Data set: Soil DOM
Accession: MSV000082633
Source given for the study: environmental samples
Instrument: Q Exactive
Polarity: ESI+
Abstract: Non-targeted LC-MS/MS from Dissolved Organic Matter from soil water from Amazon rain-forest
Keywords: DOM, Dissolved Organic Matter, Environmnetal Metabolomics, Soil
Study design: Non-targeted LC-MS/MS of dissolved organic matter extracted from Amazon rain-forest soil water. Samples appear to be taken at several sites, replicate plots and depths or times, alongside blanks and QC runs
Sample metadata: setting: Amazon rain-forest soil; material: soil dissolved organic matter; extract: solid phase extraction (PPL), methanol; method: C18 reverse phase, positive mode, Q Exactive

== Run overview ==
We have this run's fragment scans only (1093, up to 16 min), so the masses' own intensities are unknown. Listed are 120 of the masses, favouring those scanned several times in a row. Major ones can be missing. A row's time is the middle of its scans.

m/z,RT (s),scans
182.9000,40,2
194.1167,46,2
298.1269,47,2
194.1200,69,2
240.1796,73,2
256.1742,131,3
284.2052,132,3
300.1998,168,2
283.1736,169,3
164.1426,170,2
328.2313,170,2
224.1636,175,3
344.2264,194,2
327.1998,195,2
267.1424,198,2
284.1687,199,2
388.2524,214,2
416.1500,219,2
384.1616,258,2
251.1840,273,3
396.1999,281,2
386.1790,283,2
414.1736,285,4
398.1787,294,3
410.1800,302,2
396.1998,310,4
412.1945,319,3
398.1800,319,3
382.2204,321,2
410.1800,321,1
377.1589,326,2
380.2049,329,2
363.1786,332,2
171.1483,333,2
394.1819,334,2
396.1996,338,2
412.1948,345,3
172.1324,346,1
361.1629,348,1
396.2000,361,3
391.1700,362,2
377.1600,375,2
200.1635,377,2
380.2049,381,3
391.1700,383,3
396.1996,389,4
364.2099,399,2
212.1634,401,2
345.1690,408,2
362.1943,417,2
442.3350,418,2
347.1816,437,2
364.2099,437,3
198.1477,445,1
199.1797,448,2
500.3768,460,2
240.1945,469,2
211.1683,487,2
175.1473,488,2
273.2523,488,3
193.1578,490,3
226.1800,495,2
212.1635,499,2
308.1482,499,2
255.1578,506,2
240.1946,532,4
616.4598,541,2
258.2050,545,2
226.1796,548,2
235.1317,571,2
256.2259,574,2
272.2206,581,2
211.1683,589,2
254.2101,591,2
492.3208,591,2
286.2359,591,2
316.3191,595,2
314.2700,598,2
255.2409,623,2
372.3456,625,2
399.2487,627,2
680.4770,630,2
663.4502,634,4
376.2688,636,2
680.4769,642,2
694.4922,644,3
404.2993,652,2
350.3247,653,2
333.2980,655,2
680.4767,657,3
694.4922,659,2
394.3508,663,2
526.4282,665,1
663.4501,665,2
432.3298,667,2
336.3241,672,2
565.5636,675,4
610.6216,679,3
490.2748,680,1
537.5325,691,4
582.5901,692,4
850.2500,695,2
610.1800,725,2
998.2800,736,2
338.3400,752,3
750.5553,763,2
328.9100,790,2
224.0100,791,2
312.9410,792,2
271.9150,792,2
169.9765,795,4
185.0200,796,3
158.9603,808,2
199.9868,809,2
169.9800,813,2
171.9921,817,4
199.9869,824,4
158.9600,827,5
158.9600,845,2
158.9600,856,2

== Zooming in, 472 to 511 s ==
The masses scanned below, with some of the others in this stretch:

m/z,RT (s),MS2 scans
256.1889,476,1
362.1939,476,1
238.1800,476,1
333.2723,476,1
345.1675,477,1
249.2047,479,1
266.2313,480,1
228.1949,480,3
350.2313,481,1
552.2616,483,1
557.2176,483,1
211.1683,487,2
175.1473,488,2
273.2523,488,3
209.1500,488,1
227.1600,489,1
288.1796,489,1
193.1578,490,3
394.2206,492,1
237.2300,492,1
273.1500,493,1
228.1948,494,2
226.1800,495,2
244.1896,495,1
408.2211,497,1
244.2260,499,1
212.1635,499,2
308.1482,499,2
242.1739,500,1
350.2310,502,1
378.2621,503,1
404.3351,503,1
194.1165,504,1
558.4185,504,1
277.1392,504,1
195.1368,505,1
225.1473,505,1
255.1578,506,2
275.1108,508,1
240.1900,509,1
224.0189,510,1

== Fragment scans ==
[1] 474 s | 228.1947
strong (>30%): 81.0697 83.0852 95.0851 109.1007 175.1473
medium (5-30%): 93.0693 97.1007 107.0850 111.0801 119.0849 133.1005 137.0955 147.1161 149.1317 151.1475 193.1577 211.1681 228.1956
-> The ion is C13H26NO2+. (p = 1.00). Class: Fatty Acyls.
Assigned peaks:
- 81.0697 C6H9+
- 83.0852 C6H11+
- 93.0693 C7H9+
- 95.0851 C7H11+
- 97.1007 C7H13+
- 107.0850 C8H11+
- 109.1007 C8H13+
- 111.0801 C7H11O+
- 119.0849 C9H11+
- 133.1005 C10H13+
- 147.1161 C11H15+
- 149.1317 C11H17+
- 151.1475 C11H19+
- 175.1473 C13H19+
- 193.1577 C13H21O+
- 211.1681 C13H23O2+
- 228.1956 precursor

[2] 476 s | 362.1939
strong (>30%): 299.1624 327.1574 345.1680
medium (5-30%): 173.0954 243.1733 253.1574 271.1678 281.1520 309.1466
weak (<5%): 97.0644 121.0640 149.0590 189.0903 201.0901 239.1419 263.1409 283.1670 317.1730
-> C20H28NO5+; most likely C20H24O5 as [M+NH4]+. No structure assigned. (p = 0.93).
Assigned peaks:
- 173.0954 C12H13O+
- 239.1419 C17H19O+
- 243.1733 C17H23O+
- 253.1574 C18H21O+
- 263.1409 C19H19O+
- 271.1678 C18H23O2+
- 281.1520 C19H21O2+
- 299.1624 C19H23O3+
- 309.1466 C20H21O3+
- 317.1730 C19H25O4+
- 327.1574 C20H23O4+
- 345.1680 C20H25O5+

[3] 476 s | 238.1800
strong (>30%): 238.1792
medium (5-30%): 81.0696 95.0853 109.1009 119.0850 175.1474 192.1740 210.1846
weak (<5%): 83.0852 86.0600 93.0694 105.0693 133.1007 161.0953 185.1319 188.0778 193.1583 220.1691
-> The ion is C14H24NO2+. (p = 0.96).
Assigned peaks:
- 81.0696 C6H9+
- 83.0852 C6H11+
- 86.0600 C4H8NO+
- 93.0694 C7H9+
- 95.0853 C7H11+
- 105.0693 C8H9+
- 109.1009 C8H13+
- 119.0850 C9H11+
- 133.1007 C10H13+
- 161.0953 C11H13O+
- 175.1474 C13H19+
- 185.1319 C14H17+
- 192.1740 C13H22N+
- 193.1583 C13H21O+
- 210.1846 C13H24NO+
- 220.1691 C14H22NO+
- 238.1792 precursor

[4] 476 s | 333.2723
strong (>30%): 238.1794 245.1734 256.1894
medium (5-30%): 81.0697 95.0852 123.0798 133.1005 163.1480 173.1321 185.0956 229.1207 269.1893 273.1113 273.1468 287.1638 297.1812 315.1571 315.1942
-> Tentative composition C17H37N2O4+. (p = 0.72).
Assigned peaks:
- 81.0697 C6H9+
- 95.0852 C7H11+
- 123.0798 C8H11O+
- 133.1005 C10H13+
- 163.1480 C12H19+
- 173.1321 C13H17+
- 238.1794 C14H24NO2+
- 245.1734 C13H25O4+
- 256.1894 C14H26NO3+

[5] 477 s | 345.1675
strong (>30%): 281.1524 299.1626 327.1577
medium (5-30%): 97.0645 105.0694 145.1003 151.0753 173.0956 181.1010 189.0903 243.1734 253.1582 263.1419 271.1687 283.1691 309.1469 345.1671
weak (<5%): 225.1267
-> Elutes with scan 2, and the two masses fit one molecule, C20H24O5, as [M+NH4]+ there and [M+H]+ here. The ion is then C20H25O5+.
Assigned peaks:
- 97.0645 C6H9O+
- 105.0694 C8H9+
- 145.1003 C11H13+
- 151.0753 C9H11O2+
- 173.0956 C12H13O+
- 181.1010 C14H13+
- 189.0903 C12H13O2+
- 225.1267 C16H17O+
- 243.1734 C17H23O+
- 253.1582 C18H21O+
- 263.1419 C19H19O+
- 271.1687 C18H23O2+
- 281.1524 C19H21O2+
- 283.1691 C19H23O2+
- 299.1626 C19H23O3+
- 309.1469 C20H21O3+
- 327.1577 C20H23O4+
- 345.1671 precursor

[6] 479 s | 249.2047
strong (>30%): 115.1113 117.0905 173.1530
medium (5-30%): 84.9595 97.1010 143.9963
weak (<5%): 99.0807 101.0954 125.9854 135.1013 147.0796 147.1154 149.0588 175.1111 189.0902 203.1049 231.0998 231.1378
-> C13H29O4+; most likely C13H28O4 as [M+H]+. No structure assigned. (p = 0.99).
Assigned peaks:
- 97.1010 C7H13+
- 101.0954 C6H13O+
- 115.1113 C7H15O+
- 117.0905 C6H13O2+
- 173.1530 C10H21O2+

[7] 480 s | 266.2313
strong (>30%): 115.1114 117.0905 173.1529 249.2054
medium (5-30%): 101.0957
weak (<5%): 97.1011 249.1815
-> Comes out with scan 6, and together they fit one molecule, C13H28O4, as [M+H]+ there and [M+NH4]+ here. [M+NH4]+ of C13H28O4, probably Tri(propylene glycol) butyl ether, CCCCOCC(C)OCC(C)OCC(C)O. (p = 0.71). Class: Organooxygen compounds.
Ranked candidates for C13H28O4 [M+NH4]+:
- Tri(propylene glycol) butyl ether, CCCCOCC(C)OCC(C)OCC(C)O, p=0.71
- 3-[3-(3-butoxypropoxy)propoxy]propan-1-ol, CCCCOCCCOCCCOCCCO, p=0.08
- other, p=0.21
Assigned peaks:
- 101.0957 C6H13O+
- 115.1114 C7H15O+ (*C(C)COCCCC)
- 117.0905 C6H13O2+ (*CC(C)OCC(C)O)
- 173.1529 C10H21O2+ (*C(C)COC(C)COCCCC)
- 249.2054 C13H29O4+

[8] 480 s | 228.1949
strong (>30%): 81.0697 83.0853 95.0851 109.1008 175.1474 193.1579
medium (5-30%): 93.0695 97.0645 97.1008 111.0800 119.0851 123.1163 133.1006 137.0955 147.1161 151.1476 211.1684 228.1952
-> The ion is C13H26NO2+. (p = 1.00). Class: Fatty Acyls.
Assigned peaks:
- 81.0697 C6H9+
- 83.0853 C6H11+
- 93.0695 C7H9+
- 95.0851 C7H11+
- 97.0645 C6H9O+
- 97.1008 C7H13+
- 109.1008 C8H13+
- 111.0800 C7H11O+
- 119.0851 C9H11+
- 123.1163 C9H15+
- 133.1006 C10H13+
- 147.1161 C11H15+
- 151.1476 C11H19+
- 175.1474 C13H19+
- 193.1579 C13H21O+
- 211.1684 C13H23O2+
- 228.1952 precursor

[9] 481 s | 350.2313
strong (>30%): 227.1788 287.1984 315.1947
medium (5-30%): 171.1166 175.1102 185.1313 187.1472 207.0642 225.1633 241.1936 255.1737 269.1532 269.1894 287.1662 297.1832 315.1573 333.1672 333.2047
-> C20H32NO4+; most likely C20H28O4 as [M+NH4]+. No structure assigned. (p = 0.99).
Ranked candidates for C20H28O4 [M+NH4]+:
- Gibberellin A12, C=C1CC23CC1CCC2C1(C)CCCC(C)(C(=O)O)C1C3C(=O)O, p=0.15
- CC1=CCCC2(C)C1CC1OC(=O)CC3(O)C4(C)OC4CC2C13C, p=0.08
- CC1=CCCC2(C)OC2CC2C(CC(C)=CCC1)OC(=O)C21CO1, p=0.06
- CC12CCC3C4(C)CCCC5(C)C(=O)OC(C54)C(O)C3(CC1=O)C2, p=0.03
- other, p=0.68
Assigned peaks:
- 171.1166 C13H15+
- 175.1102 C12H15O+
- 185.1313 C14H17+
- 187.1472 C14H19+
- 207.0642 C11H11O4+
- 225.1633 C17H21+
- 227.1788 C17H23+
- 241.1936 C18H25+
- 255.1737 C18H23O+
- 269.1532 C18H21O2+
- 269.1894 C19H25O+
- 287.1984 C19H27O2+
- 297.1832 C20H25O2+
- 315.1947 C20H27O3+
- 333.2047 C20H29O4+

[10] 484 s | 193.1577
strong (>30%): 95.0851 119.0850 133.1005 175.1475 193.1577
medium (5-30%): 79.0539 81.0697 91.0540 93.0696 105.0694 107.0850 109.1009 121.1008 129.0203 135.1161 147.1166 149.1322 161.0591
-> The ion is C13H21O+. May be an in-source fragment. (p = 1.00).
Assigned peaks:
- 79.0539 C6H7+
- 81.0697 C6H9+
- 91.0540 C7H7+
- 93.0696 C7H9+
- 95.0851 C7H11+
- 105.0694 C8H9+
- 107.0850 C8H11+
- 109.1009 C8H13+
- 119.0850 C9H11+
- 121.1008 C9H13+
- 133.1005 C10H13+
- 135.1161 C10H15+
- 147.1166 C11H15+
- 149.1322 C11H17+
- 175.1475 C13H19+
- 193.1577 precursor

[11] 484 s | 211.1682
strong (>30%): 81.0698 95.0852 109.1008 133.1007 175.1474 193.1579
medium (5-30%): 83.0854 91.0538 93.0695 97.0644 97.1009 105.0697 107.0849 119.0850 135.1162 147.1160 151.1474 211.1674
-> Level 3: related to the [M+H-H2O]+ ion of 3-hydroxylauric acid, CCCCCCCCCC(O)CC(=O)O, with +C (+12.0000 Da). That gives C13H23O2+. The link is tentative.
Assigned peaks:
- 81.0698 C6H9+
- 83.0854 C6H11+
- 91.0538 C7H7+
- 93.0695 C7H9+
- 95.0852 C7H11+
- 97.0644 C6H9O+
- 97.1009 C7H13+
- 105.0697 C8H9+
- 107.0849 C8H11+
- 109.1008 C8H13+
- 133.1007 C10H13+
- 135.1162 C10H15+
- 147.1160 C11H15+
- 151.1474 C11H19+
- 175.1474 C13H19+
- 193.1579 C13H21O+
- 211.1674 precursor

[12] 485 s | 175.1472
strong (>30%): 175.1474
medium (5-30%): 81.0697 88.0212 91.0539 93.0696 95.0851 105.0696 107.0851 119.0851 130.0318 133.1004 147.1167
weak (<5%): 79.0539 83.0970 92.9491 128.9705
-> The ion is C13H19+. (p = 1.00).
Ranked candidates for C13H20O [M+H-H2O]+:
- 2,5,5-trimethyl-1,3,6,7-tetrahydronaphthalen-2-ol, CC1(O)CC=C2C(=CCCC2(C)C)C1, p=0.12
- CC1=CC2=CC(O)CC(C)(C)C2CC1 (in silico), p=0.03
- other, p=0.85
Assigned peaks:
- 79.0539 C6H7+
- 81.0697 C6H9+
- 91.0539 C7H7+
- 93.0696 C7H9+
- 95.0851 C7H11+
- 105.0696 C8H9+
- 107.0851 C8H11+
- 119.0851 C9H11+
- 133.1004 C10H13+
- 147.1167 C11H15+
- 175.1474 precursor

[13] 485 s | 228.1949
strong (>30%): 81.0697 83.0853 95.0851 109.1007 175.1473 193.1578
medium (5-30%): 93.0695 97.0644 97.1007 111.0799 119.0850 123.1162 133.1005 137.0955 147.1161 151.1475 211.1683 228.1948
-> The ion is C13H26NO2+. (p = 1.00).
Assigned peaks:
- 81.0697 C6H9+
- 83.0853 C6H11+
- 93.0695 C7H9+
- 95.0851 C7H11+
- 97.0644 C6H9O+
- 97.1007 C7H13+
- 109.1007 C8H13+
- 111.0799 C7H11O+
- 119.0850 C9H11+
- 123.1162 C9H15+
- 133.1005 C10H13+
- 147.1161 C11H15+
- 151.1475 C11H19+
- 175.1473 C13H19+
- 193.1578 C13H21O+
- 211.1683 C13H23O2+
- 228.1948 precursor

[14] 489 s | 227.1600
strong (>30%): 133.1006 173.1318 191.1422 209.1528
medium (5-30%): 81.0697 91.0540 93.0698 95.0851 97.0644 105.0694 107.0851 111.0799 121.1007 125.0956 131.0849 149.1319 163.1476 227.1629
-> The ion is C13H23O3+. (p = 0.92).
Assigned peaks:
- 81.0697 C6H9+
- 91.0540 C7H7+
- 93.0698 C7H9+
- 95.0851 C7H11+
- 97.0644 C6H9O+
- 105.0694 C8H9+
- 107.0851 C8H11+
- 111.0799 C7H11O+
- 121.1007 C9H13+
- 125.0956 C8H13O+
- 131.0849 C10H11+
- 133.1006 C10H13+
- 149.1319 C11H17+
- 163.1476 C12H19+
- 173.1318 C13H17+
- 191.1422 C13H19O+
- 209.1528 C13H21O2+
- 227.1629 precursor

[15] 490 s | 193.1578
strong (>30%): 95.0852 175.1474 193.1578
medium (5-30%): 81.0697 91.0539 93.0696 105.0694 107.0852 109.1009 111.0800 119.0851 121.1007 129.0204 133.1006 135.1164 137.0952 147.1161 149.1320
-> Level 3: related to the [M+H-2H2O]+ ion of 12-Hydroxy lauric acid, O=C(O)CCCCCCCCCCCO, with +C (+12.0000 Da). That gives C13H21O+. Treat the relationship as a lead only.
Assigned peaks:
- 81.0697 C6H9+
- 91.0539 C7H7+
- 93.0696 C7H9+
- 95.0852 C7H11+
- 105.0694 C8H9+
- 107.0852 C8H11+
- 109.1009 C8H13+
- 111.0800 C7H11O+
- 119.0851 C9H11+
- 121.1007 C9H13+
- 133.1006 C10H13+
- 135.1164 C10H15+
- 137.0952 C9H13O+
- 147.1161 C11H15+
- 149.1320 C11H17+
- 175.1474 C13H19+
- 193.1578 precursor

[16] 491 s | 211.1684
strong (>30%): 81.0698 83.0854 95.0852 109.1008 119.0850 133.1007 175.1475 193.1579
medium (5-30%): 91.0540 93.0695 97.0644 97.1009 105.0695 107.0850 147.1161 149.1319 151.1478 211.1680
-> The ion is C13H23O2+. (p = 1.00).
Assigned peaks:
- 81.0698 C6H9+
- 83.0854 C6H11+
- 91.0540 C7H7+
- 93.0695 C7H9+
- 95.0852 C7H11+
- 97.0644 C6H9O+
- 97.1009 C7H13+
- 105.0695 C8H9+
- 107.0850 C8H11+
- 109.1008 C8H13+
- 133.1007 C10H13+
- 147.1161 C11H15+
- 149.1319 C11H17+
- 151.1478 C11H19+
- 175.1475 C13H19+
- 193.1579 C13H21O+
- 211.1680 precursor

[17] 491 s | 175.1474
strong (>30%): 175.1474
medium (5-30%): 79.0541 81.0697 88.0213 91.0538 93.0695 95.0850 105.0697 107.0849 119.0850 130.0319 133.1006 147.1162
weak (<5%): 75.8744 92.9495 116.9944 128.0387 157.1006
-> The ion is C13H19+. May be an in-source fragment. (p = 1.00).
Assigned peaks:
- 79.0541 C6H7+
- 81.0697 C6H9+
- 91.0538 C7H7+
- 93.0695 C7H9+
- 95.0850 C7H11+
- 105.0697 C8H9+
- 107.0849 C8H11+
- 119.0850 C9H11+
- 133.1006 C10H13+
- 147.1162 C11H15+
- 175.1474 precursor

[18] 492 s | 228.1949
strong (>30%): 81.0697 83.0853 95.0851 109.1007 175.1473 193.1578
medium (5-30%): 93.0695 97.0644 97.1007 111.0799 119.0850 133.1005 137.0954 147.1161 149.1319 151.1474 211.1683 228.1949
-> The ion is C13H26NO2+. (p = 1.00). Class: Fatty Acyls.
Assigned peaks:
- 81.0697 C6H9+
- 83.0853 C6H11+
- 93.0695 C7H9+
- 95.0851 C7H11+
- 97.0644 C6H9O+
- 97.1007 C7H13+
- 109.1007 C8H13+
- 111.0799 C7H11O+
- 119.0850 C9H11+
- 133.1005 C10H13+
- 147.1161 C11H15+
- 149.1319 C11H17+
- 151.1474 C11H19+
- 175.1473 C13H19+
- 193.1578 C13H21O+
- 211.1683 C13H23O2+
- 228.1949 precursor

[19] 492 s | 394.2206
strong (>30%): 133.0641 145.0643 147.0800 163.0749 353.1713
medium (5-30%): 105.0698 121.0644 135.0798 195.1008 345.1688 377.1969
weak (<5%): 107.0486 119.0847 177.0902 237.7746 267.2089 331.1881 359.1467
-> C21H32NO6+; most likely C21H28O6 as [M+NH4]+. No structure assigned. (p = 0.98).
Assigned peaks:
- 105.0698 C8H9+
- 107.0486 C7H7O+
- 119.0847 C9H11+
- 121.0644 C8H9O+
- 133.0641 C9H9O+
- 135.0798 C9H11O+
- 145.0643 C10H9O+
- 147.0800 C10H11O+
- 163.0749 C10H11O2+
- 195.1008 C11H15O3+
- 331.1881 C20H27O4+
- 345.1688 C20H25O5+

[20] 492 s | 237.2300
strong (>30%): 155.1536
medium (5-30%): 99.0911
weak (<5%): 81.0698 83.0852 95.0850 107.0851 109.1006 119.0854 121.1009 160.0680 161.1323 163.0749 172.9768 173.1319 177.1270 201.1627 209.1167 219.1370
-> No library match. No confident formula. Fragments with one fitting formula: 155.1536 C9H19N2+.

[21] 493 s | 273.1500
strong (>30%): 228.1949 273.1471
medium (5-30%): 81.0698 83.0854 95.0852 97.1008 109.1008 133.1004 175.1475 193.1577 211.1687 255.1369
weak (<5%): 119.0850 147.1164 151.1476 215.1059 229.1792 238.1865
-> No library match. No confident formula. Fragments with one fitting formula: 151.1476 C11H19+, 147.1164 C11H15+, 109.1008 C8H13+, 97.1008 C7H13+, 95.0852 C7H11+, 83.0854 C6H11+, 81.0698 C6H9+.

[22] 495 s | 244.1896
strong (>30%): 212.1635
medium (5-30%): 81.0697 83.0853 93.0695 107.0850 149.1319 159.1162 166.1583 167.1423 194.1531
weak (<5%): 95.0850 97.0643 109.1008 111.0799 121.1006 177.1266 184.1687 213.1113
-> C13H26NO3+; most likely C13H25NO3 as [M+H]+. No structure assigned. (p = 1.00).
Assigned peaks:
- 81.0697 C6H9+
- 83.0853 C6H11+
- 93.0695 C7H9+
- 107.0850 C8H11+
- 121.1006 C9H13+
- 149.1319 C11H17+
- 159.1162 C12H15+
- 166.1583 C11H20N+
- 167.1423 C11H19O+
- 184.1687 C11H22NO+
- 194.1531 C12H20NO+
- 212.1635 C12H22NO2+

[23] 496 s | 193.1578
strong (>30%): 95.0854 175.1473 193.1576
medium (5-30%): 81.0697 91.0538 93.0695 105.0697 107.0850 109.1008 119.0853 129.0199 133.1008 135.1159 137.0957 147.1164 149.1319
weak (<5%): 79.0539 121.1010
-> The ion is C13H21O+. May be an in-source fragment. (p = 1.00).
Assigned peaks:
- 79.0539 C6H7+
- 81.0697 C6H9+
- 91.0538 C7H7+
- 93.0695 C7H9+
- 95.0854 C7H11+
- 105.0697 C8H9+
- 107.0850 C8H11+
- 109.1008 C8H13+
- 119.0853 C9H11+
- 121.1010 C9H13+
- 133.1008 C10H13+
- 135.1159 C10H15+
- 137.0957 C9H13O+
- 147.1164 C11H15+
- 149.1319 C11H17+
- 175.1473 C13H19+
- 193.1576 precursor

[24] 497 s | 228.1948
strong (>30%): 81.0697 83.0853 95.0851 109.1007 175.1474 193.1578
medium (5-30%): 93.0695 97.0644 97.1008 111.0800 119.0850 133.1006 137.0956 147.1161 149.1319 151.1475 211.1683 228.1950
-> The ion is C13H26NO2+. (p = 1.00).
Assigned peaks:
- 81.0697 C6H9+
- 83.0853 C6H11+
- 93.0695 C7H9+
- 95.0851 C7H11+
- 97.0644 C6H9O+
- 97.1008 C7H13+
- 109.1007 C8H13+
- 111.0800 C7H11O+
- 119.0850 C9H11+
- 133.1006 C10H13+
- 147.1161 C11H15+
- 149.1319 C11H17+
- 151.1475 C11H19+
- 175.1474 C13H19+
- 193.1578 C13H21O+
- 211.1683 C13H23O2+
- 228.1950 precursor

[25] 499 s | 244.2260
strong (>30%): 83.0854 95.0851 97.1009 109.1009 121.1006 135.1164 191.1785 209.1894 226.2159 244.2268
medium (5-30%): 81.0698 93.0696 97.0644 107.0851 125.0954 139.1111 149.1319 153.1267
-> The ion is C14H30NO2+. (p = 1.00).
Ranked candidates for C14H29NO2 [M+H]+:
- 3-hydroxytetradecanamide, CCCCCCCCCCCC(O)CC(N)=O, p=0.20
- other, p=0.80
Assigned peaks:
- 81.0698 C6H9+
- 83.0854 C6H11+
- 93.0696 C7H9+
- 95.0851 C7H11+
- 97.0644 C6H9O+
- 97.1009 C7H13+
- 107.0851 C8H11+
- 109.1009 C8H13+
- 121.1006 C9H13+
- 125.0954 C8H13O+
- 149.1319 C11H17+
- 191.1785 C14H23+
- 209.1894 C14H25O+
- 226.2159 C14H28NO+
- 244.2268 precursor

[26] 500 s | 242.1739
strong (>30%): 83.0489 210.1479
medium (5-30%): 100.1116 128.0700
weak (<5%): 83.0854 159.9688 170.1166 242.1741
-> The ion is C13H24NO3+. (p = 0.99).
Assigned peaks:
- 83.0489 C5H7O+
- 100.1116 C6H14N+
- 128.0700 C6H10NO2+
- 210.1479 C12H20NO2+
- 242.1741 precursor

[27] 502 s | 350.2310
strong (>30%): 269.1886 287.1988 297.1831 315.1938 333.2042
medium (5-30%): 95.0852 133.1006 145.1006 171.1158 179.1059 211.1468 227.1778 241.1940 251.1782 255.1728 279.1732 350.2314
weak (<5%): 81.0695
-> C20H32NO4+; most likely C20H28O4 as [M+NH4]+. No structure assigned. (p = 0.99).
Assigned peaks:
- 81.0695 C6H9+
- 95.0852 C7H11+
- 133.1006 C10H13+
- 145.1006 C11H13+
- 171.1158 C13H15+
- 179.1059 C11H15O2+
- 227.1778 C17H23+
- 241.1940 C18H25+
- 251.1782 C19H23+
- 255.1728 C18H23O+
- 269.1886 C19H25O+
- 279.1732 C20H23O+
- 287.1988 C19H27O2+
- 297.1831 C20H25O2+
- 315.1938 C20H27O3+
- 333.2042 C20H29O4+
- 350.2314 precursor

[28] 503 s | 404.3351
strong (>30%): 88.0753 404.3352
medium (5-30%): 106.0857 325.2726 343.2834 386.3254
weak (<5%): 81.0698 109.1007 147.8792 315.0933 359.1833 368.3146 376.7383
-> C22H46NO5+; most likely C22H45NO5 as [M+H]+. No structure assigned. (p = 0.97).
Ranked candidates for C22H45NO5 [M+H]+:
- CCCCCCCCC(O)C(O)CCCCCCCC(=O)N(CCO)CCO (in silico), p=0.15
- other, p=0.85
Assigned peaks:
- 88.0753 C4H10NO+
- 106.0857 C4H12NO2+
- 325.2726 C20H37O3+
- 343.2834 C20H39O4+
- 386.3254 C22H44NO4+
- 404.3352 precursor

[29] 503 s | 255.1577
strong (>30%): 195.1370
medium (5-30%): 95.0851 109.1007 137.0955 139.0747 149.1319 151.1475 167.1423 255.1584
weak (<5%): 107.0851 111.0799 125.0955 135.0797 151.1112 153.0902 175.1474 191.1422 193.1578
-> The ion is C14H23O4+. (p = 0.99).
Assigned peaks:
- 95.0851 C7H11+
- 109.1007 C8H13+
- 137.0955 C9H13O+
- 139.0747 C8H11O2+
- 149.1319 C11H17+
- 151.1475 C11H19+
- 167.1423 C11H19O+
- 195.1370 C12H19O2+
- 255.1584 precursor

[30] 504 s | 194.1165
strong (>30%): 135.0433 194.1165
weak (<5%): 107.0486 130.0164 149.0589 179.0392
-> The ion is C11H16NO2+. (p = 0.99).
Assigned peaks:
- 107.0486 C7H7O+
- 135.0433 C8H7O2+
- 194.1165 precursor

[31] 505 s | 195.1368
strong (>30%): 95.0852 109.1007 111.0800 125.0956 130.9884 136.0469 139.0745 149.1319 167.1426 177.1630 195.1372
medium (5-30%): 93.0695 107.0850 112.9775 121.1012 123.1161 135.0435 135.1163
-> The ion is C12H19O2+. (p = 1.00).
Assigned peaks:
- 93.0695 C7H9+
- 95.0852 C7H11+
- 107.0850 C8H11+
- 109.1007 C8H13+
- 111.0800 C7H11O+
- 121.1012 C9H13+
- 123.1161 C9H15+
- 125.0956 C8H13O+
- 135.1163 C10H15+
- 139.0745 C8H11O2+
- 149.1319 C11H17+
- 167.1426 C11H19O+
- 195.1372 precursor

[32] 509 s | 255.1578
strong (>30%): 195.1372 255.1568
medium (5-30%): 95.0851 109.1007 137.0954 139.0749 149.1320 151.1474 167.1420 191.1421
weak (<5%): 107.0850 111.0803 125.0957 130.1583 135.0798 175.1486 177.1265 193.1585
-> The ion is C14H23O4+. (p = 0.99).
Assigned peaks:
- 95.0851 C7H11+
- 109.1007 C8H13+
- 125.0957 C8H13O+
- 135.0798 C9H11O+
- 137.0954 C9H13O+
- 139.0749 C8H11O2+
- 149.1320 C11H17+
- 151.1474 C11H19+
- 167.1420 C11H19O+
- 191.1421 C13H19O+
- 195.1372 C12H19O2+
- 255.1568 precursor

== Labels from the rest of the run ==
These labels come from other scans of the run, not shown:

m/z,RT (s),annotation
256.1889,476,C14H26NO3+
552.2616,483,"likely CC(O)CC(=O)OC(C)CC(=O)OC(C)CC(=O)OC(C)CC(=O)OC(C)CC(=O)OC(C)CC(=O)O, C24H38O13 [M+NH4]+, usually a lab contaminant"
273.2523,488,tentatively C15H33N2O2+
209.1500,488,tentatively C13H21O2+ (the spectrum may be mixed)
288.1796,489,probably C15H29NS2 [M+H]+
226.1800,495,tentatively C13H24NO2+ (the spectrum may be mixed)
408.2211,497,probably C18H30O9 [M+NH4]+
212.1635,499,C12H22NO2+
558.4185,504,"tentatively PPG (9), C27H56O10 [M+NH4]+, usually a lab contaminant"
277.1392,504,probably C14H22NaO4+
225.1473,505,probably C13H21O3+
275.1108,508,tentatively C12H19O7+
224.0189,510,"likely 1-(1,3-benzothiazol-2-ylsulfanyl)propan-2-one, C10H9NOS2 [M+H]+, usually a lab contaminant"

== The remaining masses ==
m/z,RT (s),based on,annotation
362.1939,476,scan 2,probably C20H24O5 [M+NH4]+
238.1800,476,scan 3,C14H24NO2+
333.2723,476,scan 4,tentatively C17H37N2O4+
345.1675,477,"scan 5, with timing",probably [M+H]+ of the molecule that gives 362.1939 (C20H24O5)
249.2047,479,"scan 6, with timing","probably [M+H]+ of the molecule that gives 266.2313 (likely Tri(propylene glycol) butyl ether), usually a lab contaminant"
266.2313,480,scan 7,"likely Tri(propylene glycol) butyl ether, C13H28O4 [M+NH4]+, usually a lab contaminant"
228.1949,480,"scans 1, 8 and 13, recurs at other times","C13H26NO2+ (perhaps background, or a peak's tail)"
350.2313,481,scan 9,probably C20H28O4 [M+NH4]+
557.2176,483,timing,"probably [M+Na]+ of the molecule that gives 552.2616 (C24H38O13), usually a lab contaminant"
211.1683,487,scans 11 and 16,C13H23O2+
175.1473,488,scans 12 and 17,C13H19+
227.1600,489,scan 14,C13H23O3+
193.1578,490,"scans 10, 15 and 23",C13H21O+
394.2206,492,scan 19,probably C21H28O6 [M+NH4]+
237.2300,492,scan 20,unknown
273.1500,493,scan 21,unknown
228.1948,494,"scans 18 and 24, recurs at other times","C13H26NO2+ (perhaps background, or a peak's tail)"
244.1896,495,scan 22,probably C13H25NO3 [M+H]+
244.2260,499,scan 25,C14H30NO2+
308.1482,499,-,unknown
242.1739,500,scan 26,C13H24NO3+
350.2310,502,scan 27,probably C20H28O4 [M+NH4]+
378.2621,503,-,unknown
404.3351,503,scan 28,probably C22H45NO5 [M+H]+
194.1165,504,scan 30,C11H16NO2+
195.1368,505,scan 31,C12H19O2+
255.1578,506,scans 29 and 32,C14H23O4+
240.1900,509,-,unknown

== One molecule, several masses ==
- At 476 s, 2 masses probably come from one molecule, C20H24O5: 362.1939 [M+NH4]+ and 345.1675 [M+H]+.
- At 480 s, 2 masses probably come from one molecule, likely Tri(propylene glycol) butyl ether (C13H28O4), usually a lab contaminant: 266.2313 [M+NH4]+ and 249.2047 [M+H]+.
- At 483 s, 2 masses probably come from one molecule, likely CC(O)CC(=O)OC(C)CC(=O)OC(C)CC(=O)OC(C)CC(=O)OC(C)CC(=O)OC(C)CC(=O)O (C24H38O13), usually a lab contaminant: 552.2616 [M+NH4]+ and 557.2176 [M+Na]+.